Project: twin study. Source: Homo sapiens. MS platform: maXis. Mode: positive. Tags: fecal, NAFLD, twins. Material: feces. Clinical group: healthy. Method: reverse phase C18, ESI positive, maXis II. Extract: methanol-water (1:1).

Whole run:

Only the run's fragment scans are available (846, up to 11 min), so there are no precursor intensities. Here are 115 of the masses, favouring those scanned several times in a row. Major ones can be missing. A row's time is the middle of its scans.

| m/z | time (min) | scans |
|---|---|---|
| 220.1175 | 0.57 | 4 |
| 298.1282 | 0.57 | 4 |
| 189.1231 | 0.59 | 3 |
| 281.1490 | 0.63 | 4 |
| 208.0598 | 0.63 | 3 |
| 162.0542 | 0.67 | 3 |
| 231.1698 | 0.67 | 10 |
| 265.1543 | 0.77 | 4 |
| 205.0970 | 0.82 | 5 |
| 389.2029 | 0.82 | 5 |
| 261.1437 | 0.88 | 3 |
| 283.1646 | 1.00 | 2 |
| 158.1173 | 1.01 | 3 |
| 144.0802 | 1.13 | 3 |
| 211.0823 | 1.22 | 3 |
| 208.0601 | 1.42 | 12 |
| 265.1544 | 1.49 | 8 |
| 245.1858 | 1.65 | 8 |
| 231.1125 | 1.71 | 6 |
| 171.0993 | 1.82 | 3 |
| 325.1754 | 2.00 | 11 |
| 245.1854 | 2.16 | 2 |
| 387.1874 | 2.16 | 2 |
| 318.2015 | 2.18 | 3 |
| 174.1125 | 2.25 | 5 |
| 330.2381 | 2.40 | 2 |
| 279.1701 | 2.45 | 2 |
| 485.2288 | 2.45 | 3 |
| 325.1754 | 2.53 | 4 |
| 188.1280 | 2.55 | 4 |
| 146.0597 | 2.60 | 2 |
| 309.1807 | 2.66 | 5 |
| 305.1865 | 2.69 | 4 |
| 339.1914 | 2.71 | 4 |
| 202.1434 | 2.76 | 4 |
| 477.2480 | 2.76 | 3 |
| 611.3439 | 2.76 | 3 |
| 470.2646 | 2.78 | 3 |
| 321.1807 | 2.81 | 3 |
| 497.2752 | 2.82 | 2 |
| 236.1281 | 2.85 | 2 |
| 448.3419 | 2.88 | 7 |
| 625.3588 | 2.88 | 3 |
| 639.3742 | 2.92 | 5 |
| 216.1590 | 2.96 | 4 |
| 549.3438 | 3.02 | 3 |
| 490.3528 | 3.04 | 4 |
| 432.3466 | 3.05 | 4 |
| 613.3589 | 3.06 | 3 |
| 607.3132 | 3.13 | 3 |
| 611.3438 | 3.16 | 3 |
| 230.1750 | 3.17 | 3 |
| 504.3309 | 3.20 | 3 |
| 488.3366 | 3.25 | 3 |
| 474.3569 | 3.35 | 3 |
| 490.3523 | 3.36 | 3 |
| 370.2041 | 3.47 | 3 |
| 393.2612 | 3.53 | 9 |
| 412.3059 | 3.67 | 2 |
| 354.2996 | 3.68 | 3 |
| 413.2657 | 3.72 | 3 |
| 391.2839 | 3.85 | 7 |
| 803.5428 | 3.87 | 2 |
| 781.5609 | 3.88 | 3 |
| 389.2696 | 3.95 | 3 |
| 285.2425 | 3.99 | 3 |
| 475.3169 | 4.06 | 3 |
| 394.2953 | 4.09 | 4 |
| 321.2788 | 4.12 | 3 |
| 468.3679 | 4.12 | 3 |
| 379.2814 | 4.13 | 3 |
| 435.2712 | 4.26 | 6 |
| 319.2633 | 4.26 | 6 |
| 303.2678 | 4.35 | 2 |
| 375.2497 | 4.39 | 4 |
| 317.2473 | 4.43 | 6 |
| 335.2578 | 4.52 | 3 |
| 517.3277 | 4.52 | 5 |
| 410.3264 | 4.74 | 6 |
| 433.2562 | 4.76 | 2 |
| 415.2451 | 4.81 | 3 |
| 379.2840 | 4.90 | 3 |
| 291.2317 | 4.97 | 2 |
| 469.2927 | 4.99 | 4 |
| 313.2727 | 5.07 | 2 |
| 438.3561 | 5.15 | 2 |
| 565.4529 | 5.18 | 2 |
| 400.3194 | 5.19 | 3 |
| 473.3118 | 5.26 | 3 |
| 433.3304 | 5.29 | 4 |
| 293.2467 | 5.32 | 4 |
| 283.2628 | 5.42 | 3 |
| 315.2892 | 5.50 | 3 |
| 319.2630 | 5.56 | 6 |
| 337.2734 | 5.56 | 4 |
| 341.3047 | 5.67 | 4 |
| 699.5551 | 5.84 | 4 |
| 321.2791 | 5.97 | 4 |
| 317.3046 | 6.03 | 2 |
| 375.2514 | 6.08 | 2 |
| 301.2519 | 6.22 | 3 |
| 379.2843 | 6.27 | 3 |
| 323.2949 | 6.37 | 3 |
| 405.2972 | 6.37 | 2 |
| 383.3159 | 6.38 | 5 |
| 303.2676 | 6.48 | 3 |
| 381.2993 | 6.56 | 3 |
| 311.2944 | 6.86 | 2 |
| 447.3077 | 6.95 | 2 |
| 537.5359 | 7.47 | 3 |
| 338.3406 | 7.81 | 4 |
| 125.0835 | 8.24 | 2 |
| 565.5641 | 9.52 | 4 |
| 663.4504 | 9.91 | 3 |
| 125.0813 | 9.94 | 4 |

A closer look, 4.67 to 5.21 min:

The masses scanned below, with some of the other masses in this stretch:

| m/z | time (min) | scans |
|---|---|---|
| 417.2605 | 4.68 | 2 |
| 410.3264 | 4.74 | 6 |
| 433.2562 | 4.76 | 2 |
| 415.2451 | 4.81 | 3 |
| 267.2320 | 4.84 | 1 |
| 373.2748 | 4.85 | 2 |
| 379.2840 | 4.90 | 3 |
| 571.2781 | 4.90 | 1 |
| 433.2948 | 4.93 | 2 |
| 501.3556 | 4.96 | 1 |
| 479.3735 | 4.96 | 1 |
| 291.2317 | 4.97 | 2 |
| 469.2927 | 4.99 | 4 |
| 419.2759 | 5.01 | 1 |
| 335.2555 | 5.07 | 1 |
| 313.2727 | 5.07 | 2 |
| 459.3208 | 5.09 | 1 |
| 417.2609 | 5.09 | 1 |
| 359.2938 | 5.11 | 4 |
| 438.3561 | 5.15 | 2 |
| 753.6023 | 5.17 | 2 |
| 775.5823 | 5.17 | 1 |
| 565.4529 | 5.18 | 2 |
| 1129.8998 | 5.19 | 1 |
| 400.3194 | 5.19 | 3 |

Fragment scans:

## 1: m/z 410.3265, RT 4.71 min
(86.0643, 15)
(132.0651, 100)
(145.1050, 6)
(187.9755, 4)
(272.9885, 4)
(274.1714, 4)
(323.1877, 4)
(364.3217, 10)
C24H44NO4+; most likely C24H43NO4 as [M+H]+. No structure assigned. Likely class: Carboxylic acids and derivatives.
Fragment ions: m/z 364.3217 C23H42NO2+ loss of CH2O2; m/z 132.0651 C5H10NO3+

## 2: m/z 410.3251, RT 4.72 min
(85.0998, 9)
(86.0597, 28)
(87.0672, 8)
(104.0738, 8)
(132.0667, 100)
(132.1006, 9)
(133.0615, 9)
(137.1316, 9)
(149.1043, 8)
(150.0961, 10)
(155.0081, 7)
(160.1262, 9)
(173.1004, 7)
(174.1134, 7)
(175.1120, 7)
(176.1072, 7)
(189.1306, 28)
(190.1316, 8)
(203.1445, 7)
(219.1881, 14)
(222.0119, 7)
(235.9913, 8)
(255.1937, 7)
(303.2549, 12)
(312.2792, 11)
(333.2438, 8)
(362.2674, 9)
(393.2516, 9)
Tentative composition C24H44NO4+.

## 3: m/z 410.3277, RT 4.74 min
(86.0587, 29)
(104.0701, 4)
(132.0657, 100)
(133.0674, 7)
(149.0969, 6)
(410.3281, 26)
Tentative composition C24H44NO4+.
Fragment ions: m/z 410.3281 C24H44NO4+ (precursor); m/z 132.0657 C5H10NO3+; m/z 104.0701 C4H10NO2+; m/z 86.0587 C4H8NO+

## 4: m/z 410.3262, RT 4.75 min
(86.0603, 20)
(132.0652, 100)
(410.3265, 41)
Tentative composition C24H44NO4+.
Fragment ions: m/z 410.3265 C24H44NO4+ (precursor); m/z 132.0652 C5H10NO3+; m/z 86.0603 C4H8NO+

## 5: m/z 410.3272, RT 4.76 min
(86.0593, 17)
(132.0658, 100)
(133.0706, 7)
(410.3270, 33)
Tentative composition C24H44NO4+.
Fragment ions: m/z 410.3270 C24H44NO4+ (precursor); m/z 132.0658 C5H10NO3+; m/z 86.0593 C4H8NO+

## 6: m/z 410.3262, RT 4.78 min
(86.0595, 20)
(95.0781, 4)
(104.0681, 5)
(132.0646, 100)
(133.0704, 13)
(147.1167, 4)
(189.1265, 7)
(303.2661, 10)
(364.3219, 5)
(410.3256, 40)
Tentative composition C24H44NO4+. Likely class: Carboxylic acids and derivatives.
Fragment ions: m/z 410.3256 C24H44NO4+ (precursor); m/z 364.3219 C23H42NO2+ loss of CH2O2; m/z 303.2661 C21H35O+; m/z 189.1265 C13H17O+; m/z 147.1167 C11H15+; m/z 132.0646 C5H10NO3+; m/z 86.0595 C4H8NO+

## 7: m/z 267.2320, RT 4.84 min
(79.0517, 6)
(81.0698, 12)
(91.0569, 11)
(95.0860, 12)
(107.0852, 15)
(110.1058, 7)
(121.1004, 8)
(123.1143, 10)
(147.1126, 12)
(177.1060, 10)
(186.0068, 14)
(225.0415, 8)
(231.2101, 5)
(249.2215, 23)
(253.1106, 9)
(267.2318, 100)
Probably FA 17:2, C17H30O2, as [M+H]+.

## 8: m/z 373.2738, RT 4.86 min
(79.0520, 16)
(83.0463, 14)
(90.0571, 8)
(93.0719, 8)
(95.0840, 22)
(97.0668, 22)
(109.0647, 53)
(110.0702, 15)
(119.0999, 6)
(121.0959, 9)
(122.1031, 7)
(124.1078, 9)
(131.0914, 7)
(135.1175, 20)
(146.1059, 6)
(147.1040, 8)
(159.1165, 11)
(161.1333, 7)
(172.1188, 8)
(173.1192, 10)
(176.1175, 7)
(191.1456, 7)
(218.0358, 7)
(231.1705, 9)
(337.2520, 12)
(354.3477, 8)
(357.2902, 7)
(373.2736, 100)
The ion is C24H37O3+.

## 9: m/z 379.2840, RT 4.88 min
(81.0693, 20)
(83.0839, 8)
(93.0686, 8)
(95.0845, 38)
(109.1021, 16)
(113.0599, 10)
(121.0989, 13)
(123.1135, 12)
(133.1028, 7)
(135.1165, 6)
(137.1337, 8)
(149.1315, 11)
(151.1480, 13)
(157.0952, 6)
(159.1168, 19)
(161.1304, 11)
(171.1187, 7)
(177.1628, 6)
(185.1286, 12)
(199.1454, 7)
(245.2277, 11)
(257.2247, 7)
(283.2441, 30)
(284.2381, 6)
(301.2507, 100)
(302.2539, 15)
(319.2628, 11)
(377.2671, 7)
C23H39O4+; most likely C23H38O4 as [M+H]+. No structure assigned.
Fragment ions: m/z 319.2628 C21H35O2+ loss of C2H4O2; m/z 301.2507 C21H33O+ loss of C2H6O3; m/z 257.2247 C19H29+; m/z 177.1628 C13H21+; m/z 159.1168 C12H15+; m/z 151.1480 C11H19+; m/z 149.1315 C11H17+; m/z 135.1165 C10H15+; m/z 113.0599 C6H9O2+; m/z 95.0845 C7H11+; m/z 93.0686 C7H9+; m/z 81.0693 C6H9+
Possible structures for C23H38O4 [M+H]+ (probability): Persenone A, CCCCCC=CCC=CCCCCCC=CC(=O)CC(O)COC(C)=O (10%); other (90%)

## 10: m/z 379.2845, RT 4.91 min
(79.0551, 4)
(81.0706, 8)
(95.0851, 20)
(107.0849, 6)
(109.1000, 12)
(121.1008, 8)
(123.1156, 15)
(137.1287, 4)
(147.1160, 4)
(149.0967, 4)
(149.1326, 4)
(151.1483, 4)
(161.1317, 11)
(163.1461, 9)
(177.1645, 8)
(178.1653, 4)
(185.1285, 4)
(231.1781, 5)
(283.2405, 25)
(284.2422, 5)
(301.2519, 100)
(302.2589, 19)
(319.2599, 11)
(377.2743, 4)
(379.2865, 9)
C23H39O4+; most likely C23H38O4 as [M+H]+. No structure assigned.
Fragment ions: m/z 379.2865 C23H39O4+ (precursor); m/z 319.2599 C21H35O2+ loss of C2H4O2; m/z 302.2589 C21H34O+•; m/z 301.2519 C21H33O+ loss of C2H6O3; m/z 283.2405 C21H31+; m/z 177.1645 C13H21+; m/z 161.1317 C12H17+; m/z 151.1483 C11H19+; m/z 149.1326 C11H17+; m/z 149.0967 C10H13O+; m/z 147.1160 C11H15+; m/z 123.1156 C9H15+; m/z 121.1008 C9H13+; m/z 109.1000 C8H13+; m/z 107.0849 C8H11+; m/z 95.0851 C7H11+; m/z 81.0706 C6H9+
Possible structures for C23H38O4 [M+H]+ (probability): Persenone A, CCCCCC=CCC=CCCCCCC=CC(=O)CC(O)COC(C)=O (10%); other (90%)

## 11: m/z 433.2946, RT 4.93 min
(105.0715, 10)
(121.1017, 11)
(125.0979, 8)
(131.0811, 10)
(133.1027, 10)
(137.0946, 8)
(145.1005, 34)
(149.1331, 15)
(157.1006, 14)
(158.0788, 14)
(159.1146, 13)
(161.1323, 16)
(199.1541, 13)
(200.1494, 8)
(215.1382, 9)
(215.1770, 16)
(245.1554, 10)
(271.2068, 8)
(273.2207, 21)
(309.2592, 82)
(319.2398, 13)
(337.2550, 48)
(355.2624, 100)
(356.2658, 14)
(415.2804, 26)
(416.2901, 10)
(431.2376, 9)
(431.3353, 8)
Tentative composition C26H41O5+.
Fragment ions: m/z 416.2901 C26H40O4+•; m/z 415.2804 C26H39O4+ loss of H2O; m/z 355.2624 C24H35O2+ loss of C2H6O3; m/z 319.2398 C24H31+; m/z 273.2207 C19H29O+; m/z 161.1323 C12H17+; m/z 157.1006 C12H13+; m/z 149.1331 C11H17+; m/z 145.1005 C11H13+; m/z 137.0946 C9H13O+; m/z 121.1017 C9H13+
Possible structures for C26H40O5 [M+H]+ (probability): CC(=O)OC1CCC2(C)C(CCC3C2CC(=O)C2(C)C(C(C)CCC(=O)O)CCC32)C1 (28%); other (72%)

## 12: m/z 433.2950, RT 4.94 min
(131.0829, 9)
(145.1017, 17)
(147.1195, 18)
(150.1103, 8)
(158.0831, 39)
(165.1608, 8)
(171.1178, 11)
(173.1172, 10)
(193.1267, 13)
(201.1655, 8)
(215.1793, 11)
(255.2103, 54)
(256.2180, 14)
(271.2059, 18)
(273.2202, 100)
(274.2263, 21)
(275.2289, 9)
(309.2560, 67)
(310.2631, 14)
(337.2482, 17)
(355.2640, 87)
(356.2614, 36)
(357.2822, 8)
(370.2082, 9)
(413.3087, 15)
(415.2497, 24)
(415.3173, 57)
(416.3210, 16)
Tentative composition C26H41O5+.
Fragment ions: m/z 355.2640 C24H35O2+ loss of C2H6O3; m/z 310.2631 C23H34+•; m/z 309.2560 C23H33+; m/z 273.2202 C19H29O+; m/z 271.2059 C19H27O+; m/z 256.2180 C19H28+•; m/z 255.2103 C19H27+; m/z 215.1793 C16H23+; m/z 173.1172 C9H17O3+; m/z 145.1017 C11H13+

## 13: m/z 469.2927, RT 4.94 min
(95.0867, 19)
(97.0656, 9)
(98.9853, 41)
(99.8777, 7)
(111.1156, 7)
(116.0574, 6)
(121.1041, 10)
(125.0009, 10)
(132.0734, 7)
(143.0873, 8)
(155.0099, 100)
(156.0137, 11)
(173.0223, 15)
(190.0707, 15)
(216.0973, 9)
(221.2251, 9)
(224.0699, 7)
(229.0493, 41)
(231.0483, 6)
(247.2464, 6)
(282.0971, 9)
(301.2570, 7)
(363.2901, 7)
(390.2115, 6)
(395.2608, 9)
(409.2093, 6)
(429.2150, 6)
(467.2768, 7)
Tentatively the lipid LPG O-16:1 (C22H45O8P, [M+H]+).

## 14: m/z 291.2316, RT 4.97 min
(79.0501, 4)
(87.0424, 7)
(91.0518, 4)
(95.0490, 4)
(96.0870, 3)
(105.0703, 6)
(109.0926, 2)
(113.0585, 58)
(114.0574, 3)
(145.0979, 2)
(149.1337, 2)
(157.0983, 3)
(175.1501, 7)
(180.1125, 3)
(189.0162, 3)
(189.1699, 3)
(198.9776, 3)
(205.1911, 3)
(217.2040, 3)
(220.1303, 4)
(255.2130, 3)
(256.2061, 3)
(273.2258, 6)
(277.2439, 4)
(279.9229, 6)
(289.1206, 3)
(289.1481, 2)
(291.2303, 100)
C19H31O2+; most likely C19H30O2 as [M+H]+. No structure assigned.
Fragment ions: m/z 291.2303 C19H31O2+ (precursor); m/z 113.0585 C6H9O2+; m/z 105.0703 C8H9+; m/z 95.0490 C6H7O+
Possible structures for C19H30O2 [M+H]+ (probability): 4-Androstenediol, CC12CCC(O)C=C1CCC1C2CCC2(C)C(O)CCC12 (24%); 17beta-Hydroxy-2alpha-methyl-5alpha-estran-3-one, CC1CC2C(CCC3C2CCC2(C)C(O)CCC32)CC1=O (4%); other (72%)

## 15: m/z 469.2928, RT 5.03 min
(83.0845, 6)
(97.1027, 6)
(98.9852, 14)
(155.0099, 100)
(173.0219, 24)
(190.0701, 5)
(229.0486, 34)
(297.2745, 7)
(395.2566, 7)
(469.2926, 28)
Lipid LPG O-16:1 (C22H45O8P, [M+H]+); chains and positions are not fixed.
Fragment ions: m/z 469.2926 C22H46O8P+ (precursor); m/z 395.2566 C19H40O6P+ loss of C3H6O2; m/z 155.0099 C3H8O5P+; m/z 83.0845 C6H11+

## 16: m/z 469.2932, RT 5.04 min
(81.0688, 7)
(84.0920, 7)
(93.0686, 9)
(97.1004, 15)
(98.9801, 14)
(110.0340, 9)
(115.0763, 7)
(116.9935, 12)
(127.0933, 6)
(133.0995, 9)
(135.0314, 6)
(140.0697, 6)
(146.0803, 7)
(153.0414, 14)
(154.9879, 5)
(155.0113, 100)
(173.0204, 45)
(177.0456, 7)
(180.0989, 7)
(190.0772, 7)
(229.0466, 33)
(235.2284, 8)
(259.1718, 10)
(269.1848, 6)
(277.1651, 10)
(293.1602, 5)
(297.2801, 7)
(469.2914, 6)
Tentative composition C22H46O8P+.

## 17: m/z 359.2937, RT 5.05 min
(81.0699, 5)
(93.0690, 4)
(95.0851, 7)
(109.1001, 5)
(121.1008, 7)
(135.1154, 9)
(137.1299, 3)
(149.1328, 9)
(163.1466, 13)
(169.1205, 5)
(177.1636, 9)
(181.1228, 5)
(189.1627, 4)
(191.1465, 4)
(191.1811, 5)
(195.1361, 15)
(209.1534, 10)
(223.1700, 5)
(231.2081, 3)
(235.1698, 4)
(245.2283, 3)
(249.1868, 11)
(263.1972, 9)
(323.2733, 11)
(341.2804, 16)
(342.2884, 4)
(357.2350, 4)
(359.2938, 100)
[M+H-H2O]+ of C24H40O3; a weak lead is Lithocholic acid, CC(CCC(=O)O)C1CCC2C3CCC4CC(O)CCC4(C)C3CCC12C or something close to it.
Fragment ions: m/z 359.2938 C24H39O2+ (precursor); m/z 342.2884 C24H38O+•; m/z 341.2804 C24H37O+ loss of H2O; m/z 323.2733 C24H35+ loss of 2 H2O; m/z 235.1698 C15H23O2+; m/z 223.1700 C14H23O2+; m/z 209.1534 C13H21O2+; m/z 195.1361 C12H19O2+; m/z 189.1627 C14H21+; m/z 181.1228 C11H17O2+; m/z 177.1636 C13H21+; m/z 163.1466 C12H19+; m/z 149.1328 C11H17+; m/z 135.1154 C10H15+; m/z 121.1008 C9H13+; m/z 109.1001 C8H13+; m/z 95.0851 C7H11+; m/z 93.0690 C7H9+; m/z 81.0699 C6H9+

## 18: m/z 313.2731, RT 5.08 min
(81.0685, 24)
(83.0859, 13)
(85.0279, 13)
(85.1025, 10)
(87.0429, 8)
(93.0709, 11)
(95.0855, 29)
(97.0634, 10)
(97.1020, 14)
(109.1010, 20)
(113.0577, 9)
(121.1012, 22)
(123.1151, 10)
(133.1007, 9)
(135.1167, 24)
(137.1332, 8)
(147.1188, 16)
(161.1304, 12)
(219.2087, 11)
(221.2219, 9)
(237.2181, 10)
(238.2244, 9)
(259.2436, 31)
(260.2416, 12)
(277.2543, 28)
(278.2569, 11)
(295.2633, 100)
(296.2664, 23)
The ion is C19H37O3+.
Fragment ions: m/z 295.2633 C19H35O2+ loss of H2O; m/z 219.2087 C16H27+; m/z 135.1167 C10H15+; m/z 133.1007 C10H13+; m/z 121.1012 C9H13+; m/z 109.1010 C8H13+; m/z 97.1020 C7H13+; m/z 97.0634 C6H9O+; m/z 95.0855 C7H11+; m/z 87.0429 C4H7O2+; m/z 85.0279 C4H5O2+; m/z 83.0859 C6H11+; m/z 81.0685 C6H9+

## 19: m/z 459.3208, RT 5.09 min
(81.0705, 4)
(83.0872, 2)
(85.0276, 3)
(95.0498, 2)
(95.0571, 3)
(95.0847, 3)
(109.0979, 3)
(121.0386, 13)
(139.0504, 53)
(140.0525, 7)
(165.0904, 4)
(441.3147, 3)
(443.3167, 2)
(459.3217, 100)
C27H43N2O4+; most likely C27H42N2O4 as [M+H]+. No structure assigned.
Fragment ions: m/z 165.0904 C10H13O2+; m/z 139.0504 C6H7N2O2+; m/z 121.0386 C6H5N2O+; m/z 95.0847 C7H11+; m/z 95.0498 C6H7O+; m/z 85.0276 C4H5O2+; m/z 81.0705 C6H9+
Possible structures for C27H42N2O4 [M+H]+ (probability): COCC1(O)CCC2(C)C(CCC3C2CCC2(C)C(C(=O)Cn4cc(OC)cn4)CCC32)C1 (39%); COCC12CCC(C)(O)CC1CCC1C3CCC(C(=O)Cn4cc(OC)cn4)C3(C)CCC12 (31%); other (30%)

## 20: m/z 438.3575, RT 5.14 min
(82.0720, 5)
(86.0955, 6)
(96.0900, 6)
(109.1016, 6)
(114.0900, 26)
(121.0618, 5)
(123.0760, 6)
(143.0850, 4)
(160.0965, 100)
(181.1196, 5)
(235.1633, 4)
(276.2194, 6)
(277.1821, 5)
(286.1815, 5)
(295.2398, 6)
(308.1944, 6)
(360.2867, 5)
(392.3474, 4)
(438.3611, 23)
Tentative composition C26H48NO4+.
Fragment ions: m/z 438.3611 C26H48NO4+ (precursor); m/z 360.2867 C23H38NO2+; m/z 160.0965 C7H14NO3+; m/z 143.0850 C11H11+; m/z 114.0900 C6H12NO+; m/z 109.1016 C8H13+; m/z 86.0955 C5H12N+

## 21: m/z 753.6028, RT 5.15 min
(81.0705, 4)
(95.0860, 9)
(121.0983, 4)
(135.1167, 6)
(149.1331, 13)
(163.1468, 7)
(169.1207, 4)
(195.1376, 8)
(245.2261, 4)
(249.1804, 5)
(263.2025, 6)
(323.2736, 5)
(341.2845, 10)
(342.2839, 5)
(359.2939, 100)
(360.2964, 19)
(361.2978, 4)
Appears at about the same time as scan 17, and the two masses fit one molecule, C24H40O3, as [M+H-H2O]+ there and [2M+H]+ here. So this ion is probably C48H81O6+.
Fragment ions: m/z 359.2939 C24H39O2+; m/z 341.2845 C24H37O+; m/z 323.2736 C24H35+; m/z 245.2261 C18H29+; m/z 195.1376 C12H19O2+; m/z 169.1207 C10H17O2+; m/z 163.1468 C12H19+; m/z 149.1331 C11H17+; m/z 135.1167 C10H15+; m/z 95.0860 C7H11+; m/z 81.0705 C6H9+

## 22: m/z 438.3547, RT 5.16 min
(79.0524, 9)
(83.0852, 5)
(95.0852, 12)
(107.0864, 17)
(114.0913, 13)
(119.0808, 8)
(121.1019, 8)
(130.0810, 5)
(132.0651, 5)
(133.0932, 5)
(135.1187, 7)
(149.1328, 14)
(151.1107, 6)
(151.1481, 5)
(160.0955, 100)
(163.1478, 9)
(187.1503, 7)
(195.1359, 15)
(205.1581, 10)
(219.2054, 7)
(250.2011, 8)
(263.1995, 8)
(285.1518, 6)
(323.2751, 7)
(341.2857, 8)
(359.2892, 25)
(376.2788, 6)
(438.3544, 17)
Tentative composition C26H48NO4+.
Fragment ions: m/z 438.3544 C26H48NO4+ (precursor); m/z 263.1995 C17H27O2+; m/z 250.2011 C12H28NO4+; m/z 205.1581 C14H21O+; m/z 163.1478 C12H19+; m/z 160.0955 C7H14NO3+; m/z 151.1481 C11H19+; m/z 151.1107 C10H15O+; m/z 149.1328 C11H17+; m/z 132.0651 C5H10NO3+; m/z 121.1019 C9H13+; m/z 114.0913 C6H12NO+; m/z 95.0852 C7H11+; m/z 83.0852 C6H11+

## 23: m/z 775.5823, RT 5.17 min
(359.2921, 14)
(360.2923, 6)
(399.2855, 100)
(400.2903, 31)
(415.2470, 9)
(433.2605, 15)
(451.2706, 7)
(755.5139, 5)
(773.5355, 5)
Comes out with scan 17, and together they fit one molecule, C24H40O3, as [M+H-H2O]+ there and [2M+Na]+ here. That would make the ion C48H80NaO6+.

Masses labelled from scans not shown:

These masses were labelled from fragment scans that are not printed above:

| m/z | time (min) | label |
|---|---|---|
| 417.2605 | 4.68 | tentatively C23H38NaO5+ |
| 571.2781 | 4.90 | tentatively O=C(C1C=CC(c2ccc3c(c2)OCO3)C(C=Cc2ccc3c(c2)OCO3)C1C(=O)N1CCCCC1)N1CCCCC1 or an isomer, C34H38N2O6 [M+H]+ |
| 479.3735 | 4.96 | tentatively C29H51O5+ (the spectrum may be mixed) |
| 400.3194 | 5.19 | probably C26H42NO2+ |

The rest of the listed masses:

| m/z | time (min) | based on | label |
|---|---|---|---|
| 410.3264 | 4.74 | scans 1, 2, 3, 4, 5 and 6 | probably C24H43NO4 [M+H]+ |
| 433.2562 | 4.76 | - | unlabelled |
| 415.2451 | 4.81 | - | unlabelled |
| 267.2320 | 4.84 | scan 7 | likely FA 17:2, C17H30O2 [M+H]+ |
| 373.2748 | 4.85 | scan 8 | probably C24H37O3+ |
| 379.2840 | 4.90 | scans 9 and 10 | probably C23H38O4 [M+H]+ |
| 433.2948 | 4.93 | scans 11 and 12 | tentatively C26H41O5+ |
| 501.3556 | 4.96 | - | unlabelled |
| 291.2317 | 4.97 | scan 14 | probably C19H30O2 [M+H]+ |
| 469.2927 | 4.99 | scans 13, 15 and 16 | LPG O-16:1, C22H45O8P [M+H]+ |
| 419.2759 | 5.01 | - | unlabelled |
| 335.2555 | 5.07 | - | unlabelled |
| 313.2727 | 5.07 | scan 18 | C19H37O3+ |
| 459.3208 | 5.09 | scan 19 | probably C27H42N2O4 [M+H]+ |
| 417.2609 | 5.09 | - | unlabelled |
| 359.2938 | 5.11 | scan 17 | tentatively Lithocholic acid or an isomer, C24H40O3 [M+H-H2O]+ |
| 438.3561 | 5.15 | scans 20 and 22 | tentatively C26H48NO4+ |
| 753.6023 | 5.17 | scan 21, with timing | probably [2M+H]+ of the molecule that gives 359.2938 (tentatively Lithocholic acid or an isomer) |
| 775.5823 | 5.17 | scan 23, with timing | probably [2M+Na]+ of the molecule that gives 359.2938 (tentatively Lithocholic acid or an isomer) |
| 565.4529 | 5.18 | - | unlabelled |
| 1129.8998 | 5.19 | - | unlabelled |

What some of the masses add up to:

- At 5.11 min, 3 masses probably come from one molecule, tentatively Lithocholic acid or an isomer (C24H40O3): 359.2938 [M+H-H2O]+, 753.6023 [2M+H]+ and 775.5823 [2M+Na]+.